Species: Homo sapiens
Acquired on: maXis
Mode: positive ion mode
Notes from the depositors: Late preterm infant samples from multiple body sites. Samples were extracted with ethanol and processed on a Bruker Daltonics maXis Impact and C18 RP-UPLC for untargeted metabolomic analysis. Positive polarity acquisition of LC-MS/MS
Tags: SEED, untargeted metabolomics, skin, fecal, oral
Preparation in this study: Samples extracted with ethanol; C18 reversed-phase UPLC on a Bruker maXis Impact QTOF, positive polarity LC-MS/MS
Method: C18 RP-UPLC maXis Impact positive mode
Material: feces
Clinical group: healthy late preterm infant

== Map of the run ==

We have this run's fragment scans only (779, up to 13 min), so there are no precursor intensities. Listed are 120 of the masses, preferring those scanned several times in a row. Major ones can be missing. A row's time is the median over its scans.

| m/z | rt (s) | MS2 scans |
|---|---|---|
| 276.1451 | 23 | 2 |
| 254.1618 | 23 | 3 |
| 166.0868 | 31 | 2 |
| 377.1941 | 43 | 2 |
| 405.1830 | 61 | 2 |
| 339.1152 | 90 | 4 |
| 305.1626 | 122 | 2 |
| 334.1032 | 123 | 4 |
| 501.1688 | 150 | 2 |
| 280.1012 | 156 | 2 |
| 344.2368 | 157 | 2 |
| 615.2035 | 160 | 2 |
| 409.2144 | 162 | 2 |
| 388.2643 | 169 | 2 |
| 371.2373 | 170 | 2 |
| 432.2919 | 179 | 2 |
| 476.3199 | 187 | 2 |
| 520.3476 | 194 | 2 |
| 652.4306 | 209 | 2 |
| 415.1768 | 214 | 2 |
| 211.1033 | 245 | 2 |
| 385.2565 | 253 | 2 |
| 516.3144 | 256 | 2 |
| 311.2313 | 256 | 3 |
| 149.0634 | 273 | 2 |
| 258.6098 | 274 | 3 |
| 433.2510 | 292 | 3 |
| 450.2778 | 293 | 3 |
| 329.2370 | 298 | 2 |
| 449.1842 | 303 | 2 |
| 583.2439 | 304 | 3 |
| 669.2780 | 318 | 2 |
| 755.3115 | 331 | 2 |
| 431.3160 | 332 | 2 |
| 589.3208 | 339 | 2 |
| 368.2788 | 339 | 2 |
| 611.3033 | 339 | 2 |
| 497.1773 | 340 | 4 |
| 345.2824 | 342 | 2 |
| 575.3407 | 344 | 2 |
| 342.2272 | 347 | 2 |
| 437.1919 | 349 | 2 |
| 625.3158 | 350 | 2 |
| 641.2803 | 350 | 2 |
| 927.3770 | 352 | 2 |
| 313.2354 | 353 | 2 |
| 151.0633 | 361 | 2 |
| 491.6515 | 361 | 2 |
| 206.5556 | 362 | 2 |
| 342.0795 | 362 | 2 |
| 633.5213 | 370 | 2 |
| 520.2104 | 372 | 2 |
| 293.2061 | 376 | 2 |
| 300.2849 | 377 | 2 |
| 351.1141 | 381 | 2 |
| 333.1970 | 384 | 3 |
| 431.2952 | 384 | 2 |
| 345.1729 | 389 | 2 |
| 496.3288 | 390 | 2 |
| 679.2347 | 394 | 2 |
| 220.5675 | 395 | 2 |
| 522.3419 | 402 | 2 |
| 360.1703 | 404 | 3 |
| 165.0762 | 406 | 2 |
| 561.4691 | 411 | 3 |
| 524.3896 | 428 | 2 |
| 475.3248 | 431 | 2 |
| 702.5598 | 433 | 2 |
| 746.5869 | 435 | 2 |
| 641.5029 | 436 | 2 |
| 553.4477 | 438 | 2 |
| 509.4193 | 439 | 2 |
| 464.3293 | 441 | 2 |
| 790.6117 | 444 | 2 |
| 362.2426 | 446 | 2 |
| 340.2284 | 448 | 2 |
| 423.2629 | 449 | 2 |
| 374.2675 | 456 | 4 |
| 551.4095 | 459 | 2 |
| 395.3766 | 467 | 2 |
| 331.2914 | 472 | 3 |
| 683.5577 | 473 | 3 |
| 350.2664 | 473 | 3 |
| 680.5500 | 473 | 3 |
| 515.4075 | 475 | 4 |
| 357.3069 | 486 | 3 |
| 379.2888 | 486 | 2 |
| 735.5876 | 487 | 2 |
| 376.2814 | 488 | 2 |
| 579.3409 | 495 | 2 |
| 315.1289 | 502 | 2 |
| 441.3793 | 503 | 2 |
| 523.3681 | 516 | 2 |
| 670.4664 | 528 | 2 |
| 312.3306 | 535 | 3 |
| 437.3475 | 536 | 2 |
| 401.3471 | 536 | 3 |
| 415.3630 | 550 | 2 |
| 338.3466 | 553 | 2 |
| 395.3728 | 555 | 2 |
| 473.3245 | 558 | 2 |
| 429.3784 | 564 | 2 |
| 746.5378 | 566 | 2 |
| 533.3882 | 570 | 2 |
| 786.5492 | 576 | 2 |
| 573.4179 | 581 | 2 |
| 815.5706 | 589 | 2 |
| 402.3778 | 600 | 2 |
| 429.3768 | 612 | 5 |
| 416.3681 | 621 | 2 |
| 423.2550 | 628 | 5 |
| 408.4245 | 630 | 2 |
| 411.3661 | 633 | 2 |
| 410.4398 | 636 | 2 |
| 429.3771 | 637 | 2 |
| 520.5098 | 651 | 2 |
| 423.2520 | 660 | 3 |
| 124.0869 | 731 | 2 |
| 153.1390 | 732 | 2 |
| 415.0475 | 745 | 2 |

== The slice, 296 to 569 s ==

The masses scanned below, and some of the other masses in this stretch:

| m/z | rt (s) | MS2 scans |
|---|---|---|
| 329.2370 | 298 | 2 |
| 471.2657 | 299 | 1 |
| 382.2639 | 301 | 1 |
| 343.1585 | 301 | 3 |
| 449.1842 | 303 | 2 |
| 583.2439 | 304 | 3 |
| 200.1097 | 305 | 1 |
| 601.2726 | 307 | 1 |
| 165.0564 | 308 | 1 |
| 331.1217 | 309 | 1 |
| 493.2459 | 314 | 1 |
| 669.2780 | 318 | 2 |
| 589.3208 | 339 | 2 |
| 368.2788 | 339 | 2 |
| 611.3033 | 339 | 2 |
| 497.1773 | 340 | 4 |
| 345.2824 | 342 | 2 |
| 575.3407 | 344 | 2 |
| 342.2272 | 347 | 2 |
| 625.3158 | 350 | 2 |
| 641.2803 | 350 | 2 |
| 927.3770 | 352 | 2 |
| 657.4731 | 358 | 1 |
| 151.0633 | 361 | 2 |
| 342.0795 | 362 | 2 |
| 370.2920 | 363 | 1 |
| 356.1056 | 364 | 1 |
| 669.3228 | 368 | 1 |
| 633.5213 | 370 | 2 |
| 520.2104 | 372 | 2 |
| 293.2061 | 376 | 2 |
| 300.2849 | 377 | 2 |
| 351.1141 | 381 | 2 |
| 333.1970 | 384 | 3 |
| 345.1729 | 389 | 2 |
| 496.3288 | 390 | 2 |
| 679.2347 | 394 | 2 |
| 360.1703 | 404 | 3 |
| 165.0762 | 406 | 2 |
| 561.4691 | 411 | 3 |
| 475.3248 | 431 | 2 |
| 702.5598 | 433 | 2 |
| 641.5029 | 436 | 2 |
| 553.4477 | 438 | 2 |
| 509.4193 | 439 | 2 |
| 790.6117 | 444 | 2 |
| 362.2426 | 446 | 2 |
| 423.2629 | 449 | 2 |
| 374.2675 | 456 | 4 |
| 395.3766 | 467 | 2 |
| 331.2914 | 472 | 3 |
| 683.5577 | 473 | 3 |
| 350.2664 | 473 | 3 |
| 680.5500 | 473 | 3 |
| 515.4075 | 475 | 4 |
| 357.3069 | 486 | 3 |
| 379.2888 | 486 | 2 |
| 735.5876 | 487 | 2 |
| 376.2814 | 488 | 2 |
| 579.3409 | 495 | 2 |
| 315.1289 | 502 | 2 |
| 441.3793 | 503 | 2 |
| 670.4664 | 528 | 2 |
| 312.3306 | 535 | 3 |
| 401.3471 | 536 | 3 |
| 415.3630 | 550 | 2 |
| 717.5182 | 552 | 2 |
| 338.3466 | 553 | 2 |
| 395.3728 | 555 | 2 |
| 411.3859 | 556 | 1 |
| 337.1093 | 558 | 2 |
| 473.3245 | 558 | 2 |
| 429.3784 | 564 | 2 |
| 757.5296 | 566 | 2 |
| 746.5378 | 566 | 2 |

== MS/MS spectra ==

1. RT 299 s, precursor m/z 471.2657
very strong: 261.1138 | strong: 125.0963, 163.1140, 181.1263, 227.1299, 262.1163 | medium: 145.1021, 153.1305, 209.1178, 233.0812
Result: Unassigned.

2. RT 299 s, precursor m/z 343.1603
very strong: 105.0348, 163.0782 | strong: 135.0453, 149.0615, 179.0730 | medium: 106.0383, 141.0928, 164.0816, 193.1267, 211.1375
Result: Best ion formula, uncertain: C20H24ClN2O+. This scan alone may not settle the call. Estimated probability 0.66.
Peak assignments:
m/z 105.0348 C7H5O+

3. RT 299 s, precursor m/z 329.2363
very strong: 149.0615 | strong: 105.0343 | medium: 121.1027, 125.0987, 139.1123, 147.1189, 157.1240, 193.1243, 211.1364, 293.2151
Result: A weak lead: FA 18:2;O3, C18H32O5, [M+H]+. Estimated probability 0.58.
Peak assignments:
m/z 105.0343 C7H5O+
m/z 121.1027 C9H13+
m/z 139.1123 C9H15O+ loss of C9H18O4
m/z 147.1189 C11H15+
m/z 149.0615 C9H9O2+
m/z 157.1240 C9H17O2+ loss of C9H16O3
m/z 293.2151 C18H29O3+ loss of 2 H2O

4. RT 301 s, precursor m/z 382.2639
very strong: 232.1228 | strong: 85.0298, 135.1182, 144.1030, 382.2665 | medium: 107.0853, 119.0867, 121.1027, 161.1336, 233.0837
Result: Ion formula C21H36NO5+; adduct and structure open. This scan alone may not settle the call.

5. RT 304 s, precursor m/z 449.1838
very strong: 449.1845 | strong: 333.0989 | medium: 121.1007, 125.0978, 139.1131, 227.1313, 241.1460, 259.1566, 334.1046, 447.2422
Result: Best ion formula, uncertain: C21H30NaO9+. This scan alone may not settle the call. Estimated probability 0.73.
Peak assignments:
m/z 125.0978 C8H13O+
m/z 139.1131 C9H15O+
m/z 241.1460 C13H21O4+
m/z 259.1566 C13H23O5+ loss of C8H7NaO4
m/z 333.0989 C15H18NaO7+ loss of C6H12O2

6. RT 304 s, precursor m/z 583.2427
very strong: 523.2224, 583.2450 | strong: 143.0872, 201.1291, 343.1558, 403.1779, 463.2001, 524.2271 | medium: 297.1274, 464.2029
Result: Best ion formula, uncertain: C28H39O13+. This scan alone may not settle the call. Estimated probability 0.76.
Peak assignments:
m/z 143.0872 C11H11+
m/z 201.1291 C14H17O+
m/z 297.1274 C22H17O+
m/z 343.1558 C20H23O5+
m/z 403.1779 C22H27O7+ loss of C6H12O6
m/z 463.2001 C24H31O9+ loss of C4H8O4
m/z 523.2224 C26H35O11+ loss of C2H4O2
m/z 583.2450 precursor

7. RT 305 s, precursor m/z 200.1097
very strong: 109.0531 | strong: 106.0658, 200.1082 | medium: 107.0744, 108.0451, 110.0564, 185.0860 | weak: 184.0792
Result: Ion C13H14NO+, likely [M+H]+ of C13H13NO; structure open. This scan alone may not settle the call. Estimated probability 0.78.
Peak assignments:
m/z 106.0658 C7H8N+ loss of C6H6O
m/z 108.0451 C6H6NO+ loss of C7H8
m/z 200.1082 precursor

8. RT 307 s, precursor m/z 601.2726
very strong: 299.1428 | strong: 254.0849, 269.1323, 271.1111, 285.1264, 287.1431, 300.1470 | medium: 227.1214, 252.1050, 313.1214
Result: Best ion formula, uncertain: C33H37N4O7+. Estimated probability 0.77. Class: Tetrapyrroles and derivatives.
Chance of each structure for C33H36N4O7 [M+H]+:
C=CC1=C(C)C(=Cc2[nH]c(Cc3[nH]c(C=C4NC(=O)C(C)=C4C=C)c(C)c3CCC(=O)O)c(CCC(=O)O)c2C)[NH+]([O-])C1=O, p=0.10
C=CC1=C(C)C(=Cc2[nH]c(Cc3[nH]c(C=C4NC(=O)C(C)=C4C4CO4)c(C)c3CCC(=O)O)c(CCC(=O)O)c2C)NC1=O (in silico), p=0.07
C=CC1=C(C)C(=O)NC1=Cc1[nH]c(Cc2[nH]c(C=C3NC(=O)C(C4CO4)=C3C)c(C)c2CCC(=O)O)c(CCC(=O)O)c1C (in silico), p=0.03
not listed, p=0.80
Peak assignments:
m/z 252.1050 C16H14NO2+
m/z 287.1431 C21H19O+

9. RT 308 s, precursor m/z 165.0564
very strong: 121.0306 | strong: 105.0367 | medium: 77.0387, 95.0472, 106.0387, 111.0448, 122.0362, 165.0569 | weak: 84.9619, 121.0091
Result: Ion formula C9H9O3+; adduct and structure open. This scan alone may not settle the call. Much of the strong signal is not assigned to this ion.

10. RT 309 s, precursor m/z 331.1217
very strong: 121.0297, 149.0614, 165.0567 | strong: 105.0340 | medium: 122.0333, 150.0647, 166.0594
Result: Ion C18H19O6+, likely [M+H]+ of C18H18O6; structure open. Estimated probability 0.85. Class: Benzene and substituted derivatives. This scan alone may not settle the call.
Chance of each structure for C18H18O6 [M+H]+:
O=C(OCCOCCOC(=O)c1ccc(O)cc1)c1ccccc1 (in silico), p=0.14
O=C(OCCOCCOC(=O)c1ccccc1O)c1ccccc1 (in silico), p=0.05
not listed, p=0.81
Peak assignments:
m/z 105.0340 C7H5O+
m/z 121.0297 C7H5O2+
m/z 149.0614 C9H9O2+ loss of C9H10O4
m/z 165.0567 C9H9O3+ loss of C9H10O3

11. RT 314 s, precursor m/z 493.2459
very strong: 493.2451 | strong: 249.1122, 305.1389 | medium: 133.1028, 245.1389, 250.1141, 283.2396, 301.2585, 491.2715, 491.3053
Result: Ion C24H38NaO9+, likely [M+Na]+ of C24H38O9; structure open. This scan alone may not settle the call. Estimated probability 0.77.
Peak assignments:
m/z 133.1028 C10H13+
m/z 493.2451 precursor

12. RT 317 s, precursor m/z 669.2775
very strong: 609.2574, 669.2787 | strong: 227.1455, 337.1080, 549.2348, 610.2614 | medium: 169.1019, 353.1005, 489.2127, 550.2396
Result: Best ion formula, uncertain: C30H46NaO15+. This scan alone may not settle the call. Estimated probability 0.69.
Peak assignments:
m/z 169.1019 C13H13+
m/z 227.1455 C16H19O+
m/z 489.2127 C24H34NaO9+ loss of C6H12O6
m/z 669.2787 precursor

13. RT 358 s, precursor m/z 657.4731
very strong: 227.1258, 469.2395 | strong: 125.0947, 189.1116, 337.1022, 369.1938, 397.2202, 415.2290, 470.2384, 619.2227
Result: Best ion formula, uncertain: C33H69O12+. This spectrum alone may not be enough to confirm it.

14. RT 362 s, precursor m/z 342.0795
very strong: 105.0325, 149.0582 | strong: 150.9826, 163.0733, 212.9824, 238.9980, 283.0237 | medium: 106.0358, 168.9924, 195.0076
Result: Reads as calcium adduct ion (CaC17H19N2OCl+). Estimated probability 0.55.

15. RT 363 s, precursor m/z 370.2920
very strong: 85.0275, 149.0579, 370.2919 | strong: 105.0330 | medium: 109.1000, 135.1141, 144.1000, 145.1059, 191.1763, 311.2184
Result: Ion formula C21H40NO4+; adduct and structure open. This scan alone may not settle the call.

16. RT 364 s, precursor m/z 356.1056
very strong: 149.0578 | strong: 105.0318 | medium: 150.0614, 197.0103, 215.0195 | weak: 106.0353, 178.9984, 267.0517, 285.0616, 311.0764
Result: Formula candidates: C15H19FN3O4S+ 0.46; C12H19N3NaO8+ 0.34.

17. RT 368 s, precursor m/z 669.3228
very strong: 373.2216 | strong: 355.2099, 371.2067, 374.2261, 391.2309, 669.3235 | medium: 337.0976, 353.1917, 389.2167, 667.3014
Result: Formula candidates: C37H50O9P+ 0.24.

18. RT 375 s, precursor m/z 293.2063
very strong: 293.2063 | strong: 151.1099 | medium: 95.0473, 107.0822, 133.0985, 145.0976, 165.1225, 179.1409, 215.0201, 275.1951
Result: Precursor loses H2O to 275.1951.

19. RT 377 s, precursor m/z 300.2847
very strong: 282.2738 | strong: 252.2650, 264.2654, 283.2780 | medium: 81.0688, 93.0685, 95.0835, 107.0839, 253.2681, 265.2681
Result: Precursor loses H2O to 282.2738, 2 H2O to 264.2654.

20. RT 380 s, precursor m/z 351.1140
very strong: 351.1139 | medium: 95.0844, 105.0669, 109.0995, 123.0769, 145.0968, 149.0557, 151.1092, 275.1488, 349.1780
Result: Best ion formula, uncertain: C18H20N2NaO2S+. Estimated probability 0.66.
Peak assignments:
m/z 123.0769 C6H12NaO+
m/z 145.0968 C6H13N2O2+
m/z 149.0557 C7H10NaO2+
m/z 351.1139 precursor

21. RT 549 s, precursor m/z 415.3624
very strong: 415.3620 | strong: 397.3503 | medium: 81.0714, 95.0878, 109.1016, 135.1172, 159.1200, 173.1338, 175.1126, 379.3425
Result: Ion C28H47O2+, likely [M+H]+ of C28H46O2; structure open. This scan alone may not settle the call. Estimated probability 0.77.
Chance of each structure for C28H46O2 [M+H]+:
CC(C)C(C)CCC(C)C1CCC2C3C(C=O)=C4CC(O)CCC4(C)C3CCC12C, p=0.16
CCC(CCCC1CCC2C3C(=O)C=C4CC(O)CCC4(C)C3CCC12C)C(C)C, p=0.09
CC(CCCC(C)(C)C)C1CCC2C3C(=O)C=C4CC(O)CCC4(C)C3CCC12C, p=0.07
7-Ketocampesterol, CC(C)C(C)CCC(C)C1CCC2C3C(=O)C=C4CC(O)CCC4(C)C3CCC12C, p=0.06
C=C1C(O)CC(=CC=C2CCCC3(C)C2CCC3C(C)CCCC(C)(C)C)CC1O, p=0.04
not listed, p=0.58
Peak assignments:
m/z 81.0714 C6H9+
m/z 109.1016 C8H13+
m/z 135.1172 C10H15+
m/z 173.1338 C13H17+
m/z 175.1126 C12H15O+
m/z 397.3503 C28H45O+ loss of H2O
m/z 415.3620 precursor

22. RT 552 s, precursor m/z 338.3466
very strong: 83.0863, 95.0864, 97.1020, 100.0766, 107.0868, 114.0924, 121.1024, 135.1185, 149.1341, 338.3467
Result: Ion C22H44NO+, likely [M+H]+ of C22H43NO; structure open. Estimated probability 0.97. Class: Fatty Acyls.
Peak assignments:
m/z 83.0863 C6H11+
m/z 95.0864 C7H11+
m/z 97.1020 C7H13+
m/z 100.0766 C5H10NO+
m/z 107.0868 C8H11+
m/z 114.0924 C6H12NO+
m/z 121.1024 C9H13+
m/z 135.1185 C10H15+
m/z 149.1341 C11H17+

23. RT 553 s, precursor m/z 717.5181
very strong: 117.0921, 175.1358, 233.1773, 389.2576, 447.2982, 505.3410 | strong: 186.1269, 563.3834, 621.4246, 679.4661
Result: Formula candidates: C40H69N4O7+ 0.10.

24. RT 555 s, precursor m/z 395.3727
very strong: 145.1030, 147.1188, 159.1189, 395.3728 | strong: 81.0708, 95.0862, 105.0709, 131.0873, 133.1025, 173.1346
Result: Best ion formula, uncertain: C29H47+. Estimated probability 0.84. Class: Steroids and steroid derivatives. This scan alone may not settle the call.
Chance of each structure:
Ikshusterol, CCC(CCC(C)C1CCC2C3C(O)C=C4CC(O)CCC4(C)C3CCC12C)C(C)C as [M+H-2H2O]+, p=0.13
Stigmast-4-ene-3,6-diol, CCC(CCC(C)C1CCC2C3CC(O)C4=CC(O)CCC4(C)C3CCC12C)C(C)C as [M+H-2H2O]+, p=0.03
CCC(CCC(C)C1CCC2C3C=CC4=CC=CCC4(C)C3CCC12C)C(C)C as [M+H]+, p=0.03
not listed, p=0.81
Peak assignments:
m/z 81.0708 C6H9+
m/z 95.0862 C7H11+
m/z 105.0709 C8H9+
m/z 131.0873 C10H11+
m/z 133.1025 C10H13+
m/z 145.1030 C11H13+
m/z 147.1188 C11H15+
m/z 159.1189 C12H15+
m/z 173.1346 C13H17+

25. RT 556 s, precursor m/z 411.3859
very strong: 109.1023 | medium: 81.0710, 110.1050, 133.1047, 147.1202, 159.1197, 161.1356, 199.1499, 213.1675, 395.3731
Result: Ion C26H51O3+, likely [M+H]+ of C26H50O3; structure open. This scan alone may not settle the call. Estimated probability 0.87.
Peak assignments:
m/z 81.0710 C6H9+
m/z 109.1023 C8H13+

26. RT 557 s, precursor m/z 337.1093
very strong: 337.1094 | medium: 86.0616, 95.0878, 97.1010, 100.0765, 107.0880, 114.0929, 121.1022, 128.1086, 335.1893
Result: Best ion formula, uncertain: C18H18NaO5+. This scan alone may not settle the call.

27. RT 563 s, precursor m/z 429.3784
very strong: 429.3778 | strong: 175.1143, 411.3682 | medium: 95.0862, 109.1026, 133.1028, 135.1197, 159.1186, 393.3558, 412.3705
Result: Ion formula C29H49O2+; adduct and structure open. Estimated probability 1.00. Class: Steroids and steroid derivatives.
Peak assignments:
m/z 95.0862 C7H11+
m/z 109.1026 C8H13+
m/z 133.1028 C10H13+
m/z 159.1186 C12H15+
m/z 393.3558 C29H45+ loss of 2 H2O
m/z 429.3778 precursor

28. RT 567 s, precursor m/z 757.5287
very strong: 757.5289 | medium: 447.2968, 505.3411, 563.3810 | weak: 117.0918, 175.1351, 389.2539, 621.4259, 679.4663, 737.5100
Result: Best ion formula, uncertain: C42H75N2NaO6P+. Another ion of the same compound would help confirm this. Estimated probability 0.87.
Peak assignments:
m/z 117.0918 C6H13O2+
m/z 757.5289 precursor

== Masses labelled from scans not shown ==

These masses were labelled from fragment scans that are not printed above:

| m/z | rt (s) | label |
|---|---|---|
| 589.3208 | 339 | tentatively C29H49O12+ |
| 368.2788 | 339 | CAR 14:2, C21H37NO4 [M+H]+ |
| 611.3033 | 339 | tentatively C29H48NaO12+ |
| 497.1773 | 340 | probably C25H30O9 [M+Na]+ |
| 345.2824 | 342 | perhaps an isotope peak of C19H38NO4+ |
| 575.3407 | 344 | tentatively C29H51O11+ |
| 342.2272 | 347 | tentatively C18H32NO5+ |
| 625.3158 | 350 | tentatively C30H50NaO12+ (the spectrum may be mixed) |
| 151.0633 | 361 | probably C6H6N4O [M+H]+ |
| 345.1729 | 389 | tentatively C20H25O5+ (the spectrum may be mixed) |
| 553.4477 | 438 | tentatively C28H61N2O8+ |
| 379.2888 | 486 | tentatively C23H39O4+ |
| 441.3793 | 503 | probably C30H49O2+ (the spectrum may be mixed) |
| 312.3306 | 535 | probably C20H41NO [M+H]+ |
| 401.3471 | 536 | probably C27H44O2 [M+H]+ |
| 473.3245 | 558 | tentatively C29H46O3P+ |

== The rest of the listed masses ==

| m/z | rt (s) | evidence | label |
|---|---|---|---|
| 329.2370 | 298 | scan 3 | tentatively FA 18:2;O3, C18H32O5 [M+H]+ |
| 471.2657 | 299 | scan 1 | not assigned |
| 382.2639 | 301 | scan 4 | probably C21H36NO5+ |
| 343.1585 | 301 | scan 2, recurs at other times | tentatively C20H24ClN2O+ (perhaps background, or a peak's tail) |
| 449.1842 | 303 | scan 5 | tentatively C21H30NaO9+ |
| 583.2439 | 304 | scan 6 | tentatively C28H39O13+ |
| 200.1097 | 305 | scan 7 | probably C13H13NO [M+H]+ |
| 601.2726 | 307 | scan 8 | tentatively C33H37N4O7+ |
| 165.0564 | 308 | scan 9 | probably C9H9O3+ (the spectrum may be mixed) |
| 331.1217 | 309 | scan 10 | probably C18H18O6 [M+H]+ |
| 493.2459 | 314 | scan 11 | probably C24H38O9 [M+Na]+ |
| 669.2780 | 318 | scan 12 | tentatively C30H46NaO15+ |
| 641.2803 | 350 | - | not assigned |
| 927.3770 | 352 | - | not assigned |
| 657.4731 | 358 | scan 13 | tentatively C33H69O12+ |
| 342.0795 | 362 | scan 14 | probably a calcium adduct ion |
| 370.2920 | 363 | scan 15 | probably C21H40NO4+ |
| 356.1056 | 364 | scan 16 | not assigned |
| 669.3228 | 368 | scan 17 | not assigned |
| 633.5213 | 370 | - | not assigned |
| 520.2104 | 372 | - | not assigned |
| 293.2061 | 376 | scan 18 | not assigned |
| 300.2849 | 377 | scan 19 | not assigned |
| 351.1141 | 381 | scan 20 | tentatively C18H20N2NaO2S+ |
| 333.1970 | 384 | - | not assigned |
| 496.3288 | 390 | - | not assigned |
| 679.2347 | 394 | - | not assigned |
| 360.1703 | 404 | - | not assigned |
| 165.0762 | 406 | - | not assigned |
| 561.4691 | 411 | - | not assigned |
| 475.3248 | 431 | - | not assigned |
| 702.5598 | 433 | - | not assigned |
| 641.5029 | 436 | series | likely a PEG-type polymer or detergent, in a series 44.026 Da apart in neutral mass |
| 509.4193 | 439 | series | likely a PEG-type polymer or detergent, in a series 44.026 Da apart in neutral mass |
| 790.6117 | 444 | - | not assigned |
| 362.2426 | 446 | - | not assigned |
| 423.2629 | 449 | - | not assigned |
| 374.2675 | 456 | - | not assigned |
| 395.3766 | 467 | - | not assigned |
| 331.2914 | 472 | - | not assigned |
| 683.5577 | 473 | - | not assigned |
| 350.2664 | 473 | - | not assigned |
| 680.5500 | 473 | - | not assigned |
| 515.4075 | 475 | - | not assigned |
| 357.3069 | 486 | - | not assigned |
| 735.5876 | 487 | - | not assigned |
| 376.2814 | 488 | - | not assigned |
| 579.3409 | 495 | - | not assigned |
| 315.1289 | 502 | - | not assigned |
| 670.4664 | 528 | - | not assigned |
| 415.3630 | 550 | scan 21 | probably C28H46O2 [M+H]+ |
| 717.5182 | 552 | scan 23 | not assigned |
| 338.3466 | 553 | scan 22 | probably C22H43NO [M+H]+ |
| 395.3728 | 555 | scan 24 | tentatively C29H47+ |
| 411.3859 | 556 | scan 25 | probably C26H50O3 [M+H]+ |
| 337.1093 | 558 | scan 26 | tentatively C18H18NaO5+ |
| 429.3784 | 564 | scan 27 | C29H49O2+ |
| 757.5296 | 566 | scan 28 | tentatively C42H75N2NaO6P+ |
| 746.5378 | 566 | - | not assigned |